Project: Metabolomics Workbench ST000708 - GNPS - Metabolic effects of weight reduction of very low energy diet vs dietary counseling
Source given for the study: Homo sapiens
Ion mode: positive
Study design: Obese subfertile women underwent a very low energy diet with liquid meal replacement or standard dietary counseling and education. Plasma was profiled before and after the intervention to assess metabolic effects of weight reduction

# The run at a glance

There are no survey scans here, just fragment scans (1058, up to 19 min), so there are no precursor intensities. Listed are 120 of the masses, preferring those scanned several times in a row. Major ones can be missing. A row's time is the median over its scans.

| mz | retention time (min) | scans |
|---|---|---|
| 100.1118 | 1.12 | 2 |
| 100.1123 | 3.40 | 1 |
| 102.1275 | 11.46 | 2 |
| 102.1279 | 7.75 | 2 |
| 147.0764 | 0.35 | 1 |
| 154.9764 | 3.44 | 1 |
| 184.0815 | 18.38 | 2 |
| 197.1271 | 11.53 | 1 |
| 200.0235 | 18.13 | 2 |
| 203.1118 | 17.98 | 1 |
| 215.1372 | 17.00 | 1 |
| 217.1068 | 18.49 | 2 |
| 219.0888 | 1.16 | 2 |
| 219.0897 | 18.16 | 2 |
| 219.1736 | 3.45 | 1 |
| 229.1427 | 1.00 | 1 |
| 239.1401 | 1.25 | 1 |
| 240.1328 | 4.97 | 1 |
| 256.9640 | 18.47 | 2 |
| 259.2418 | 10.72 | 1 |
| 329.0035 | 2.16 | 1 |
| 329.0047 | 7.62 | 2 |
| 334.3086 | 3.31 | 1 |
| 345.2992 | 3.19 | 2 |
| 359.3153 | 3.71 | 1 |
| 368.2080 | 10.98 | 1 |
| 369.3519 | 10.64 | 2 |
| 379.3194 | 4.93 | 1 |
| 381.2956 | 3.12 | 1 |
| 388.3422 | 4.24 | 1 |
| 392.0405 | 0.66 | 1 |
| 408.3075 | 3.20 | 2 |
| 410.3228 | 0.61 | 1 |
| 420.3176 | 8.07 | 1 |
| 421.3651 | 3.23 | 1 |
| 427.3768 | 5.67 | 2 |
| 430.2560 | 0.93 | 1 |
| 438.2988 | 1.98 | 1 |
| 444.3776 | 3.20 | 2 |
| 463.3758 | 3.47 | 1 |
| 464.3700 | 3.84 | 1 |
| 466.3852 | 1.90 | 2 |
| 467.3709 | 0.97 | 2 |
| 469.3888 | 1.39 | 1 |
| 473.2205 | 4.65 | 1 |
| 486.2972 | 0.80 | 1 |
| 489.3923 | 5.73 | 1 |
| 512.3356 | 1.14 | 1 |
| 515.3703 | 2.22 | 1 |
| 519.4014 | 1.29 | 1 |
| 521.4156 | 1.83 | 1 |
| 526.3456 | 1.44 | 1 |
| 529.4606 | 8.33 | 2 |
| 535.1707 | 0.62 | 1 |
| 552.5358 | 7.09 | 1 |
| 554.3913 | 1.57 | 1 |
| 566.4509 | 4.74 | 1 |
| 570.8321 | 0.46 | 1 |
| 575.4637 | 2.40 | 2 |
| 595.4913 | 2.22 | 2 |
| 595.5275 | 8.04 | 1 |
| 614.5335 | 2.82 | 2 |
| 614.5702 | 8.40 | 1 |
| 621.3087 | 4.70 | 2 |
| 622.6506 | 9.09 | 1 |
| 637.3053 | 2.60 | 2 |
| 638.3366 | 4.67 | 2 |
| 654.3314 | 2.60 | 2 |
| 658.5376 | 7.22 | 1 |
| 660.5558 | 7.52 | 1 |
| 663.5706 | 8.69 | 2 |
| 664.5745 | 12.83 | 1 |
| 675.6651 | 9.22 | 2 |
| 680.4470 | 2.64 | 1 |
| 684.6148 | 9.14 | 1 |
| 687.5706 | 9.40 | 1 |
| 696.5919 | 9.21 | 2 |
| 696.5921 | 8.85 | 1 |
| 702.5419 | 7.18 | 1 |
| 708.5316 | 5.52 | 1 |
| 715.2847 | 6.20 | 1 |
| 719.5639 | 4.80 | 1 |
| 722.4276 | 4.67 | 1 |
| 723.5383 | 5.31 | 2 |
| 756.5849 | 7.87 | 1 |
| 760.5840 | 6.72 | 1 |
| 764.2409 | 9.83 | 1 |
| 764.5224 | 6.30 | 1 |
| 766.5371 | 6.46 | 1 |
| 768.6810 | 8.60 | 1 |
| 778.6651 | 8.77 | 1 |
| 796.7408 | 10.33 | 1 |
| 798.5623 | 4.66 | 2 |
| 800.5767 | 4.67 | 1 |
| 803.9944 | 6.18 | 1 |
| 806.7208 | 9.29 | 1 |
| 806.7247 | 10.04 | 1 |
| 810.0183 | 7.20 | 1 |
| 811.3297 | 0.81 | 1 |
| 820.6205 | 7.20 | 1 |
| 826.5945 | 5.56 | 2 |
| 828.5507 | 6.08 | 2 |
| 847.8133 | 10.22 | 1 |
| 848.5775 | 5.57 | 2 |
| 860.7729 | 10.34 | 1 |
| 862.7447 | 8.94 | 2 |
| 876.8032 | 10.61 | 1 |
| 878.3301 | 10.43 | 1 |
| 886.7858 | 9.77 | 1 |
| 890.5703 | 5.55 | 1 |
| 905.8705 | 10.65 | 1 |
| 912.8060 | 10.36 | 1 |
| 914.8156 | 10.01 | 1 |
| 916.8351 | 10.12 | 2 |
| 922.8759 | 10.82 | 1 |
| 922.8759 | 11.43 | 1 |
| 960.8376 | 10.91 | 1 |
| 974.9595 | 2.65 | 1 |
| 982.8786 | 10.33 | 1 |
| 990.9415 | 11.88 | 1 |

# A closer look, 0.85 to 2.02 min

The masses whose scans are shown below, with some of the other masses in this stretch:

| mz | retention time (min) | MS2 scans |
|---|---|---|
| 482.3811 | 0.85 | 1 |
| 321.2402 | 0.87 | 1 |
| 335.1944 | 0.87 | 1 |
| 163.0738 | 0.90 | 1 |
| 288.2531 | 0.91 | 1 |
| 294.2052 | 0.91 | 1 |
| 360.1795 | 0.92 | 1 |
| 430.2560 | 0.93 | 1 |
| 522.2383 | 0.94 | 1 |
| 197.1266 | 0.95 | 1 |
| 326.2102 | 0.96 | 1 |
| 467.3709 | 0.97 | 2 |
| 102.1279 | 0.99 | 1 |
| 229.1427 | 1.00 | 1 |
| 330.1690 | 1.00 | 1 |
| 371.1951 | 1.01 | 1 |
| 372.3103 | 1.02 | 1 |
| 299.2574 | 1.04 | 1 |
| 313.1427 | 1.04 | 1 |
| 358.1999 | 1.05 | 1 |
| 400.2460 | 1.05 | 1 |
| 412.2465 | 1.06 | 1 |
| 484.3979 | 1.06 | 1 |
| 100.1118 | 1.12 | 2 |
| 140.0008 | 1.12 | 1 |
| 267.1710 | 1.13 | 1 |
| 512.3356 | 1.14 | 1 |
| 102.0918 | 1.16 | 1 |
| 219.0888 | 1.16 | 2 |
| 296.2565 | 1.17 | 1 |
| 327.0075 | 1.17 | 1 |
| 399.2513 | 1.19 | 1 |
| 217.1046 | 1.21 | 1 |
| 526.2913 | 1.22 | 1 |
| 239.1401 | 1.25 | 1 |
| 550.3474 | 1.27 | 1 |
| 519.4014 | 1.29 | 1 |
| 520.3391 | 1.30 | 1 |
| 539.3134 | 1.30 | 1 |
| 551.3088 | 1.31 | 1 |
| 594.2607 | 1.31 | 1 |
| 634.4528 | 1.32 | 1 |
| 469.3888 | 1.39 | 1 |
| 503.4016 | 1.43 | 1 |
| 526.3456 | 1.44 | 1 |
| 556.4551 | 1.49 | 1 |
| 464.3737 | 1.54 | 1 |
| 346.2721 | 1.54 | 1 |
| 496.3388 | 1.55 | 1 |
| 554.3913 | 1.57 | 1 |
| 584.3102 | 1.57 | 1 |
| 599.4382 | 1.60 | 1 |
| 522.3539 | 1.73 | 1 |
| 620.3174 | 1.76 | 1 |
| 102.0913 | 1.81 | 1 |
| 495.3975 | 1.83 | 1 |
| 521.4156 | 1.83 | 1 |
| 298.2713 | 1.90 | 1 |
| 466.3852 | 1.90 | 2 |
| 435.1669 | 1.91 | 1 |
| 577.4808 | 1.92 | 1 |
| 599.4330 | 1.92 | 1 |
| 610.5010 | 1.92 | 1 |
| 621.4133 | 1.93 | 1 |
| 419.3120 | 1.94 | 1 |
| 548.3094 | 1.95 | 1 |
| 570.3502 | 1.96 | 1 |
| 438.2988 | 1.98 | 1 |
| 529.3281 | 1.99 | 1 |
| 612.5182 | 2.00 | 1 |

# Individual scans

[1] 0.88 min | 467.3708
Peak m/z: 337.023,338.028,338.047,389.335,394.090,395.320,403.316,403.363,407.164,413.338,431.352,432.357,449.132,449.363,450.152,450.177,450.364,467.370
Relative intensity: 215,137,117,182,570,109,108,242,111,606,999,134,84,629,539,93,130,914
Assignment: Ion formula probably C28H51O5+. A better scan would help confirm this.

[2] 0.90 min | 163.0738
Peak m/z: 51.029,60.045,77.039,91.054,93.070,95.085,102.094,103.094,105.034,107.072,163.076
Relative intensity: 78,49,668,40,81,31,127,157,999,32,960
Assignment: Ion formula C10H11O2+; adduct and structure open. (p = 1.00).
Possible structures (probability):
  Allyl benzoate, C=CCOC(=O)c1ccccc1 as [M+H]+, p=0.32
  Benzoylacetone, CC(=O)CC(=O)c1ccccc1 as [M+H]+, p=0.07
  cyclopropyl benzoate, O=C(OC1CC1)c1ccccc1 as [M+H]+, p=0.04
  3-hydroxypropyl benzoate, O=C(OCCCO)c1ccccc1 as [M+H-H2O]+, p=0.03
  2-hydroxypropyl benzoate, CC(O)COC(=O)c1ccccc1 as [M+H-H2O]+, p=0.03
  not listed, p=0.51
Fragment ions:
  163.076: precursor
  105.034: C7H5O+
  93.070: C7H9+
  77.039: C6H5+

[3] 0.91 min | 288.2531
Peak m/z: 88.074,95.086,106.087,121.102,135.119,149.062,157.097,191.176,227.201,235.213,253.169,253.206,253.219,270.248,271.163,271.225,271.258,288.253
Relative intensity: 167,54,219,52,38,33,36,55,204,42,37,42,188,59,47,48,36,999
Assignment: Tentatively Lauryl diethanolamide, CCCCCCCCCCCC(=O)N(CCO)CCO or a related isomer (C16H33NO3, [M+H]+). A better scan would help confirm this. (p = 0.54).
Fragment ions:
  288.253: precursor
  271.225: C16H31O3+
  227.201: C14H27O2+
  121.102: C9H13+
  106.087: C4H12NO2+
  95.086: C7H11+
  88.074: C4H10NO+

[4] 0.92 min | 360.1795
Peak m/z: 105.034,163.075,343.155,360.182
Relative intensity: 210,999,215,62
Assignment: Tentatively Di(propylene glycol) dibenzoate, CC(COCC(C)OC(=O)c1ccccc1)OC(=O)c1ccccc1 or a related isomer (C20H22O5, [M+NH4]+). (p = 0.58).
Possible structures for C20H22O5 [M+NH4]+ (probability):
  Di(propylene glycol) dibenzoate, CC(COCC(C)OC(=O)c1ccccc1)OC(=O)c1ccccc1, p=0.40
  3-(3-benzoyloxypropoxy)propyl benzoate, O=C(OCCCOCCCOC(=O)c1ccccc1)c1ccccc1, p=0.08
  2-(2-benzoyloxypropoxy)propyl benzoate, CC(COC(=O)c1ccccc1)OCC(C)OC(=O)c1ccccc1, p=0.04
  2-(1-benzoyloxypropan-2-yloxy)propyl benzoate, CC(COC(=O)c1ccccc1)OC(C)COC(=O)c1ccccc1, p=0.03
  not listed, p=0.45
Fragment ions:
  360.182: precursor
  343.155: C20H23O5+
  163.075: C10H11O2+
  105.034: C7H5O+

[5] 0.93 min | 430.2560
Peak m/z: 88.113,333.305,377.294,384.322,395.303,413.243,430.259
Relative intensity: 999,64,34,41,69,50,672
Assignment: Candidate ion formulas, none certain: C25H36NO5+, score 0.09. Fragments with one fitting formula: 88.113 C5H14N+.

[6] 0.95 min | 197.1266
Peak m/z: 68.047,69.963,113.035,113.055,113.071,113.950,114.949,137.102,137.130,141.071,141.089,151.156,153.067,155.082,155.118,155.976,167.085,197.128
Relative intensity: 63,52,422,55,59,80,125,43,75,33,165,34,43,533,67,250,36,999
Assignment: Likely formula C10H16N2O2 ([M+H]+, ion C10H17N2O2+). A better scan would help confirm this. (p = 0.79).
Fragment ions:
  197.128: precursor
  155.118: C8H15N2O+
  155.082: C7H11N2O2+
  113.071: C5H9N2O+
  113.035: C4H5N2O2+

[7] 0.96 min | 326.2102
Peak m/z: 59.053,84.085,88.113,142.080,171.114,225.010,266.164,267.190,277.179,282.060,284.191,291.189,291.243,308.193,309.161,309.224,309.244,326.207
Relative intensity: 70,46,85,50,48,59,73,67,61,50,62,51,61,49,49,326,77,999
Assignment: Comes out with scan 3, and the two masses fit one molecule, C16H33NO3, as [M+H]+ there and [M+K]+ here. From this scan alone: Fragments with one fitting formula: 88.113 C5H14N+.

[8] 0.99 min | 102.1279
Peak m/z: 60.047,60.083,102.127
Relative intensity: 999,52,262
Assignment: Ion formula probably C6H16N+. Some main peaks are unassigned, so the spectrum may be mixed.

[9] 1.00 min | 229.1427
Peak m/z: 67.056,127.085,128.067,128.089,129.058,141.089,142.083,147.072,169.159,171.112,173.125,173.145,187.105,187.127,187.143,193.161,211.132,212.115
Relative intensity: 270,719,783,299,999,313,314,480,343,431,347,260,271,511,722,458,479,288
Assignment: Neutral losses: NH3 to 212.115, H2O to 211.132.

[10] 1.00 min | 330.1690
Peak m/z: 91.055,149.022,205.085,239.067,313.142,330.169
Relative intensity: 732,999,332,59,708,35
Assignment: Benzyl butyl phthalate, CCCCOC(=O)c1ccccc1C(=O)OCc1ccccc1 or a close isomer (C19H20O4, [M+NH4]+). (p = 0.99).
Fragment ions:
  330.169: precursor
  313.142: C19H21O4+
  205.085: C12H13O3+
  149.022: C8H5O3+
  91.055: C7H7+

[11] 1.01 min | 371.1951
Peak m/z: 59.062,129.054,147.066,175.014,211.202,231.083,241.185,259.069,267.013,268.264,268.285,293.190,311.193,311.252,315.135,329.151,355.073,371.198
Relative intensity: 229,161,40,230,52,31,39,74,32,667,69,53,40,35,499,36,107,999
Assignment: Ion formula C21H27N2O4+; adduct and structure open. This ion alone may not settle the call.

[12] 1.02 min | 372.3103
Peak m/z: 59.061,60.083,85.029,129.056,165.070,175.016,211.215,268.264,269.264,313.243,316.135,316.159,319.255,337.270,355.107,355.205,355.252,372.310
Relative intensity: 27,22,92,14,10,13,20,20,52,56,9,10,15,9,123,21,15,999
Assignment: Ion formula C21H42NO4+; adduct and structure open.

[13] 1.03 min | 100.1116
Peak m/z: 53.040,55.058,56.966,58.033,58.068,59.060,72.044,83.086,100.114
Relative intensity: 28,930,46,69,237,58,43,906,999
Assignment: Fragments with one fitting formula: 83.086 C6H11+.

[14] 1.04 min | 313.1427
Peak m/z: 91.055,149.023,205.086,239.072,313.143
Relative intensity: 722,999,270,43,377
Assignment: Likely Benzyl butyl phthalate, CCCCOC(=O)c1ccccc1C(=O)OCc1ccccc1 or a close isomer (C19H20O4, [M+H]+). (p = 0.81).
Possible structures for C19H20O4 [M+H]+ (probability):
  Benzyl butyl phthalate, CCCCOC(=O)c1ccccc1C(=O)OCc1ccccc1, p=0.45
  not listed, p=0.55
Fragment ions:
  313.143: precursor
  239.072: C15H11O3+
  205.086: C12H13O3+
  149.023: C8H5O3+
  91.055: C7H7+

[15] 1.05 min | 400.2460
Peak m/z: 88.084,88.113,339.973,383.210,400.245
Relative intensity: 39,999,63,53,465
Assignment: Likely formula C22H35NO4 ([M+Na]+, ion C22H35NNaO4+). This ion alone may not settle the call. (p = 0.77).
Fragment ions:
  400.245: precursor
  88.113: C5H14N+

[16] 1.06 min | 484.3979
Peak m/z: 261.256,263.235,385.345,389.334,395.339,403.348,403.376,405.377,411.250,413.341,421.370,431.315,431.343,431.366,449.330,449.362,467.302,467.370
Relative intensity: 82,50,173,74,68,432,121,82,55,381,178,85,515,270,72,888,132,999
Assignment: Ion formula probably C28H54NO5+. (p = 0.69).
Fragment ions:
  467.370: C28H51O5+
  449.362: C28H49O4+
  421.370: C27H49O3+
  413.341: C28H45O2+
  403.376: C24H51O4+
  385.345: C27H45O+
  263.235: C18H31O+
  261.256: C19H33+

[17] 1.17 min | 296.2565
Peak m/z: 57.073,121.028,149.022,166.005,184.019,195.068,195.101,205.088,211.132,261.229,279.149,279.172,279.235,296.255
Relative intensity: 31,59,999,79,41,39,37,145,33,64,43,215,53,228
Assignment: Ion formula probably C18H34NO2+. This spectrum alone may not be enough to confirm it. Some main peaks are unassigned, so the spectrum may be mixed.

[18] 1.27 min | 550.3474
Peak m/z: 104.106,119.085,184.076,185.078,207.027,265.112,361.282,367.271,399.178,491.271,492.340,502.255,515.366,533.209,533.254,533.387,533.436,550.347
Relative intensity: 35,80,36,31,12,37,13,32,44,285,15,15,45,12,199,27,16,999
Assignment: Neutral losses: C3H9N to 491.271. Fragments with one fitting formula: 119.085 C9H11+, 104.106 C5H14NO+.

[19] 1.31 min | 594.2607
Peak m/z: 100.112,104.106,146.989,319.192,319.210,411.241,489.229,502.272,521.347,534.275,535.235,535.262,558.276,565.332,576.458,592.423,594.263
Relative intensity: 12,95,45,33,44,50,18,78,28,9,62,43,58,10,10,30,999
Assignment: Fragments with one fitting formula: 104.106 C5H14NO+, 100.112 C6H14N+.

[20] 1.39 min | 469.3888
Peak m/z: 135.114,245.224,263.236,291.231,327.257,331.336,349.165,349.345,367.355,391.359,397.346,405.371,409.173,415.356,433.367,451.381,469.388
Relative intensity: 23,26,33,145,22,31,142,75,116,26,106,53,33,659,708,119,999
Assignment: Likely formula C28H52O5 ([M+H]+, ion C28H53O5+). (p = 0.87).
Fragment ions:
  469.388: precursor
  451.381: C28H51O4+
  433.367: C28H49O3+
  415.356: C28H47O2+
  405.371: C27H49O2+
  397.346: C28H45O+
  367.355: C24H47O2+
  349.345: C24H45O+
  331.336: C24H43+
  263.236: C18H31O+

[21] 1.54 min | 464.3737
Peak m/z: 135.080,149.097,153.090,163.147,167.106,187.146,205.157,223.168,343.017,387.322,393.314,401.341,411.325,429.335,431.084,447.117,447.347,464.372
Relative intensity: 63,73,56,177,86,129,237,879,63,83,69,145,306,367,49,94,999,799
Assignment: Ion formula probably C28H50NO4+. (p = 0.81).
Fragment ions:
  464.372: precursor
  447.347: C28H47O4+
  429.335: C28H45O3+
  411.325: C28H43O2+
  401.341: C27H45O2+
  393.314: C28H41O+
  387.322: C26H43O2+
  223.168: C14H23O2+
  205.157: C14H21O+
  167.106: C10H15O2+
  163.147: C12H19+
  153.090: C9H13O2+
  149.097: C10H13O+
  135.080: C9H11O+

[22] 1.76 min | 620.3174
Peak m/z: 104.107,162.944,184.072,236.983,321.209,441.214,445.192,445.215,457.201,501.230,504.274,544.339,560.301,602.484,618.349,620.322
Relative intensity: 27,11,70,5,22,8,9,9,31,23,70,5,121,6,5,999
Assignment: Candidate ion formulas, none certain: C29H51NO11P+, score 0.13. Fragments with one fitting formula: 104.107 C5H14NO+.

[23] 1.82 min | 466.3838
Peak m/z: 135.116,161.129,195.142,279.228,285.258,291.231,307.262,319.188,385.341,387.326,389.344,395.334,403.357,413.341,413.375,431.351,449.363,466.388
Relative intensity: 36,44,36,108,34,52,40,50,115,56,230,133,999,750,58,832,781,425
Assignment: Tentatively the lipid FA 28:4;O2 (C28H48O4, [M+NH4]+). (p = 0.58).
Fragment ions:
  466.388: precursor
  449.363: C28H49O4+
  431.351: C28H47O3+
  413.341: C28H45O2+
  403.357: C27H47O2+
  389.344: C26H45O2+
  387.326: C26H43O2+
  307.262: C20H35O2+
  291.231: C19H31O2+

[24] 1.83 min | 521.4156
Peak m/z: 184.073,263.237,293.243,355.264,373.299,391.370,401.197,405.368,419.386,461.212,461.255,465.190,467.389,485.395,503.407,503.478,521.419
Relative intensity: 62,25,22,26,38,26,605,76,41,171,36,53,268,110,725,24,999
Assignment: Ion formula probably C32H57O5+. (p = 0.60).
Possible structures for C32H56O5 [M+H]+ (probability):
  CCCCCCCCOC(=O)CCC(C)C1CCC2C3C(O)CC4CC(O)CCC4(C)C3CC(O)C12C, p=0.38
  CC(C)CCCCCOC(=O)CCC(C)C1CCC2C3C(O)CC4CC(O)CCC4(C)C3CC(O)C12C, p=0.04
  not listed, p=0.58
Fragment ions:
  521.419: precursor
  503.407: C32H55O4+
  485.395: C32H53O3+
  467.389: C32H51O2+
  419.386: C28H51O2+

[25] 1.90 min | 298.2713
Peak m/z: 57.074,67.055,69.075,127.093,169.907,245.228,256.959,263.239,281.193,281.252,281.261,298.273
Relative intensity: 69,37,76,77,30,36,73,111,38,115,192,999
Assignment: Ion formula probably C18H36NO2+. A better scan would help confirm this.

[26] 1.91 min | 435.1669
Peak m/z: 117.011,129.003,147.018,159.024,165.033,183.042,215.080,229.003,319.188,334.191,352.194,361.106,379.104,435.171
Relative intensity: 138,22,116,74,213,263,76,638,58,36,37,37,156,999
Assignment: Likely formula C19H32O7P2 ([M+H]+, ion C19H33O7P2+). (p = 0.79).
Possible structures for C19H32O7P2 [M+H]+ (probability):
  CC(C)(C)c1ccc(OP2OCC(CO)(COP(O)O)CO2)c(C(C)(C)C)c1 (in silico), p=0.18
  not listed, p=0.82
Fragment ions:
  435.171: precursor
  379.104: C15H25O7P2+
  319.188: C19H27O4+

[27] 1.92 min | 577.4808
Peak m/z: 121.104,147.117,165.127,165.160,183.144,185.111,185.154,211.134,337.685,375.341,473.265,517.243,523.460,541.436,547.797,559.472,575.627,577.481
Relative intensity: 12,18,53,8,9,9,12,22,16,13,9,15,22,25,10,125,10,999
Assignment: Ion formula probably C36H65O5+. (p = 0.83).
Possible structures for C36H64O5 [M+H]+ (probability):
  CC1CC(C)(C)C2CCC3(C)C(CCC4C5(C)CCC(C(C)C(O)CC(O)C(O)C(O)CO)C5CCC43C)C2(C)C1, p=0.10
  COCC(O)CC1CCCC(C2CCC(C)C3C(O)C4C(C)C5(C)C(O)C(C(C)O)C(C)CC5(C)CC4(C)CC23)C1, p=0.06
  CC(O)C1C(C)CC2(C)C(OC(O)C3CCC3)C3(C)C(C)C4CCC(C(C)(C)C)C(C)C4C(O)C3C(C)C2(C)C1O, p=0.04
  not listed, p=0.80
Fragment ions:
  577.481: precursor
  559.472: C36H63O4+
  211.134: C12H19O3+
  185.154: C11H21O2+
  165.127: C11H17O+
  147.117: C11H15+

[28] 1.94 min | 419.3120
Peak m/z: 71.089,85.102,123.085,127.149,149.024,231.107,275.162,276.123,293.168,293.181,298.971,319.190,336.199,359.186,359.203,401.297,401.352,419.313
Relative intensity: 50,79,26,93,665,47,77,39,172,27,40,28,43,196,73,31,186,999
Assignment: Ion formula probably C26H43O4+. (p = 0.66).
Fragment ions:
  419.313: precursor
  319.190: C19H27O4+
  275.162: C17H23O3+
  149.024: C8H5O3+
  127.149: C9H19+
  85.102: C6H13+

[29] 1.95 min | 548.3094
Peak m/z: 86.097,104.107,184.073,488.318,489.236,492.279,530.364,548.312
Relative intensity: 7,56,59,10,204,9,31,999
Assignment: Candidate ion formulas, none certain: C26H46NO11+, score 0.09. Neutral losses: C3H9N to 489.236. Fragments with one fitting formula: 104.107 C5H14NO+.

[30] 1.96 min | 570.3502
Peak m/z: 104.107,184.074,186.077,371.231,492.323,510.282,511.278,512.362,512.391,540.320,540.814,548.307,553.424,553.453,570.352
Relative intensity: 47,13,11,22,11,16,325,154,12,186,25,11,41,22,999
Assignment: Ion formula probably C28H54NNaO7P+. (p = 0.61).
Fragment ions:
  570.352: precursor
  511.278: C25H45NaO7P+
  104.107: C5H14NO+

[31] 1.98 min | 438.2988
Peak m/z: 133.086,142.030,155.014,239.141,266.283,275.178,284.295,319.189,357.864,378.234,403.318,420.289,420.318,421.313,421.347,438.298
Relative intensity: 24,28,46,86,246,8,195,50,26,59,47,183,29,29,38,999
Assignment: Likely the lipid LPE O-16:1 (C21H44NO6P, [M+H]+). (p = 0.88).
Fragment ions:
  438.298: precursor
  420.289: C21H43NO5P+
  284.295: C18H38NO+
  266.283: C18H36N+

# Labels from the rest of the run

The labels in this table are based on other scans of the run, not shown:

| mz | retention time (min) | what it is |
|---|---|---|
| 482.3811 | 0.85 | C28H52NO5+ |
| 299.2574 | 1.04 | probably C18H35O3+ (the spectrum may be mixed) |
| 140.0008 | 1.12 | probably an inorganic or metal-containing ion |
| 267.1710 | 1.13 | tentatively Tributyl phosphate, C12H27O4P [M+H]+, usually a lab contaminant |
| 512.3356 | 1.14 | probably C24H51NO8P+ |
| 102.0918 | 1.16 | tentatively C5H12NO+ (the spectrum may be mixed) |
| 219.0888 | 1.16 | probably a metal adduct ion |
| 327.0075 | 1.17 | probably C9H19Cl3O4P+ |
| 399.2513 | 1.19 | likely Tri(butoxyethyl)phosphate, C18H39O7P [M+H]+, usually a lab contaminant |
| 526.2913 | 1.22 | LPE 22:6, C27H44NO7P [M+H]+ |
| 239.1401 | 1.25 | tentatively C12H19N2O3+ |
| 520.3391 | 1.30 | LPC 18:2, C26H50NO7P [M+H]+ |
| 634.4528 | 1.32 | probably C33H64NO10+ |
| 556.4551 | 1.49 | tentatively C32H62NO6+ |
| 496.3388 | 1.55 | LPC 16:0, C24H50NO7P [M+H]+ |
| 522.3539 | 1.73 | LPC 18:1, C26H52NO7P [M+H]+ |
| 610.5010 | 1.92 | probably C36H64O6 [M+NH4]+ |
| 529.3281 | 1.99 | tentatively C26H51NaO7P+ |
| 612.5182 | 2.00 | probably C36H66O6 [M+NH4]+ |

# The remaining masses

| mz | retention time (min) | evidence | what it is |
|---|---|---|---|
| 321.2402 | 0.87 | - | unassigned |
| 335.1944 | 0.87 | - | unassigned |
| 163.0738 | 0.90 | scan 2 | C10H11O2+ |
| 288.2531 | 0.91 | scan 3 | tentatively Lauryl diethanolamide or an isomer, C16H33NO3 [M+H]+, usually a lab contaminant |
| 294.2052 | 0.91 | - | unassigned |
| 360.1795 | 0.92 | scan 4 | tentatively Di(propylene glycol) dibenzoate or an isomer, C20H22O5 [M+NH4]+, usually a lab contaminant |
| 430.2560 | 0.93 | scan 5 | unassigned |
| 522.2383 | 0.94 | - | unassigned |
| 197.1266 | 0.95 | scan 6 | probably C10H16N2O2 [M+H]+ |
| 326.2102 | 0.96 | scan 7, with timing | probably [M+K]+ of the molecule that gives 288.2531 (tentatively Lauryl diethanolamide or an isomer), usually a lab contaminant |
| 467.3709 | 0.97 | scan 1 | tentatively C28H51O5+ |
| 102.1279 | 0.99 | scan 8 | tentatively C6H16N+ (the spectrum may be mixed) |
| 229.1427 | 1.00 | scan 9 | unassigned |
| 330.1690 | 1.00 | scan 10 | Benzyl butyl phthalate or an isomer, C19H20O4 [M+NH4]+, usually a lab contaminant |
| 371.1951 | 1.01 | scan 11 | probably C21H27N2O4+ |
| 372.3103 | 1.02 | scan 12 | probably C21H42NO4+ |
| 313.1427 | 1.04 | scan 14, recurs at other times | likely Benzyl butyl phthalate or an isomer, C19H20O4 [M+H]+, usually a lab contaminant (perhaps background, or a peak's tail) |
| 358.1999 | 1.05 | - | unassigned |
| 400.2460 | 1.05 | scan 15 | probably C22H35NO4 [M+Na]+ |
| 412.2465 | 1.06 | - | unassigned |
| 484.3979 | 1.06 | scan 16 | tentatively C28H54NO5+ |
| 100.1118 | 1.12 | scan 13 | unassigned |
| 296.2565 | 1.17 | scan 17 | tentatively C18H34NO2+ (the spectrum may be mixed) |
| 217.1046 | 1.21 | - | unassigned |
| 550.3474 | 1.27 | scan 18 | unassigned |
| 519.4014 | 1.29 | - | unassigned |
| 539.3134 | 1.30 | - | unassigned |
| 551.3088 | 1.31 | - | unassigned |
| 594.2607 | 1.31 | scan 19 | unassigned |
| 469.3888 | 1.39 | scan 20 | probably C28H52O5 [M+H]+ |
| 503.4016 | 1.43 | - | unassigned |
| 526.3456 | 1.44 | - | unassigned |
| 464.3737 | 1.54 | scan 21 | tentatively C28H50NO4+ |
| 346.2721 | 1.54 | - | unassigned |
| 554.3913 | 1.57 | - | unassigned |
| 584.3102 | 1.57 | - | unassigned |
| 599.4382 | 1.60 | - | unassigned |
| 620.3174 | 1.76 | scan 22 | unassigned |
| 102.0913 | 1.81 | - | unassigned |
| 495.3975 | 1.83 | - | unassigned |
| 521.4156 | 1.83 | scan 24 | tentatively C32H57O5+ |
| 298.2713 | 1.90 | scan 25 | tentatively C18H36NO2+ |
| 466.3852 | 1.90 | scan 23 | tentatively FA 28:4;O2, C28H48O4 [M+NH4]+ |
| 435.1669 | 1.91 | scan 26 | probably C19H32O7P2 [M+H]+ |
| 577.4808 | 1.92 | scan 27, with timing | probably [M+H-H2O]+ of the molecule that gives 612.5182 (C36H66O6) |
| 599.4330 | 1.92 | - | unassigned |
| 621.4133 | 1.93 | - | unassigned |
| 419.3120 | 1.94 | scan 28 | tentatively C26H43O4+ |
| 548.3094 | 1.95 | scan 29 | unassigned |
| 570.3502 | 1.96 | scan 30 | tentatively C28H54NNaO7P+ |
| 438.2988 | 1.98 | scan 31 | likely LPE O-16:1, C21H44NO6P [M+H]+ |

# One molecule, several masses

- At 0.91 min, 2 masses probably come from one molecule, tentatively Lauryl diethanolamide or an isomer (C16H33NO3), usually a lab contaminant: 288.2531 [M+H]+ and 326.2102 [M+K]+.
- At 2.00 min, 2 masses probably come from one molecule, C36H66O6: 612.5182 [M+NH4]+ and 577.4808 [M+H-H2O]+.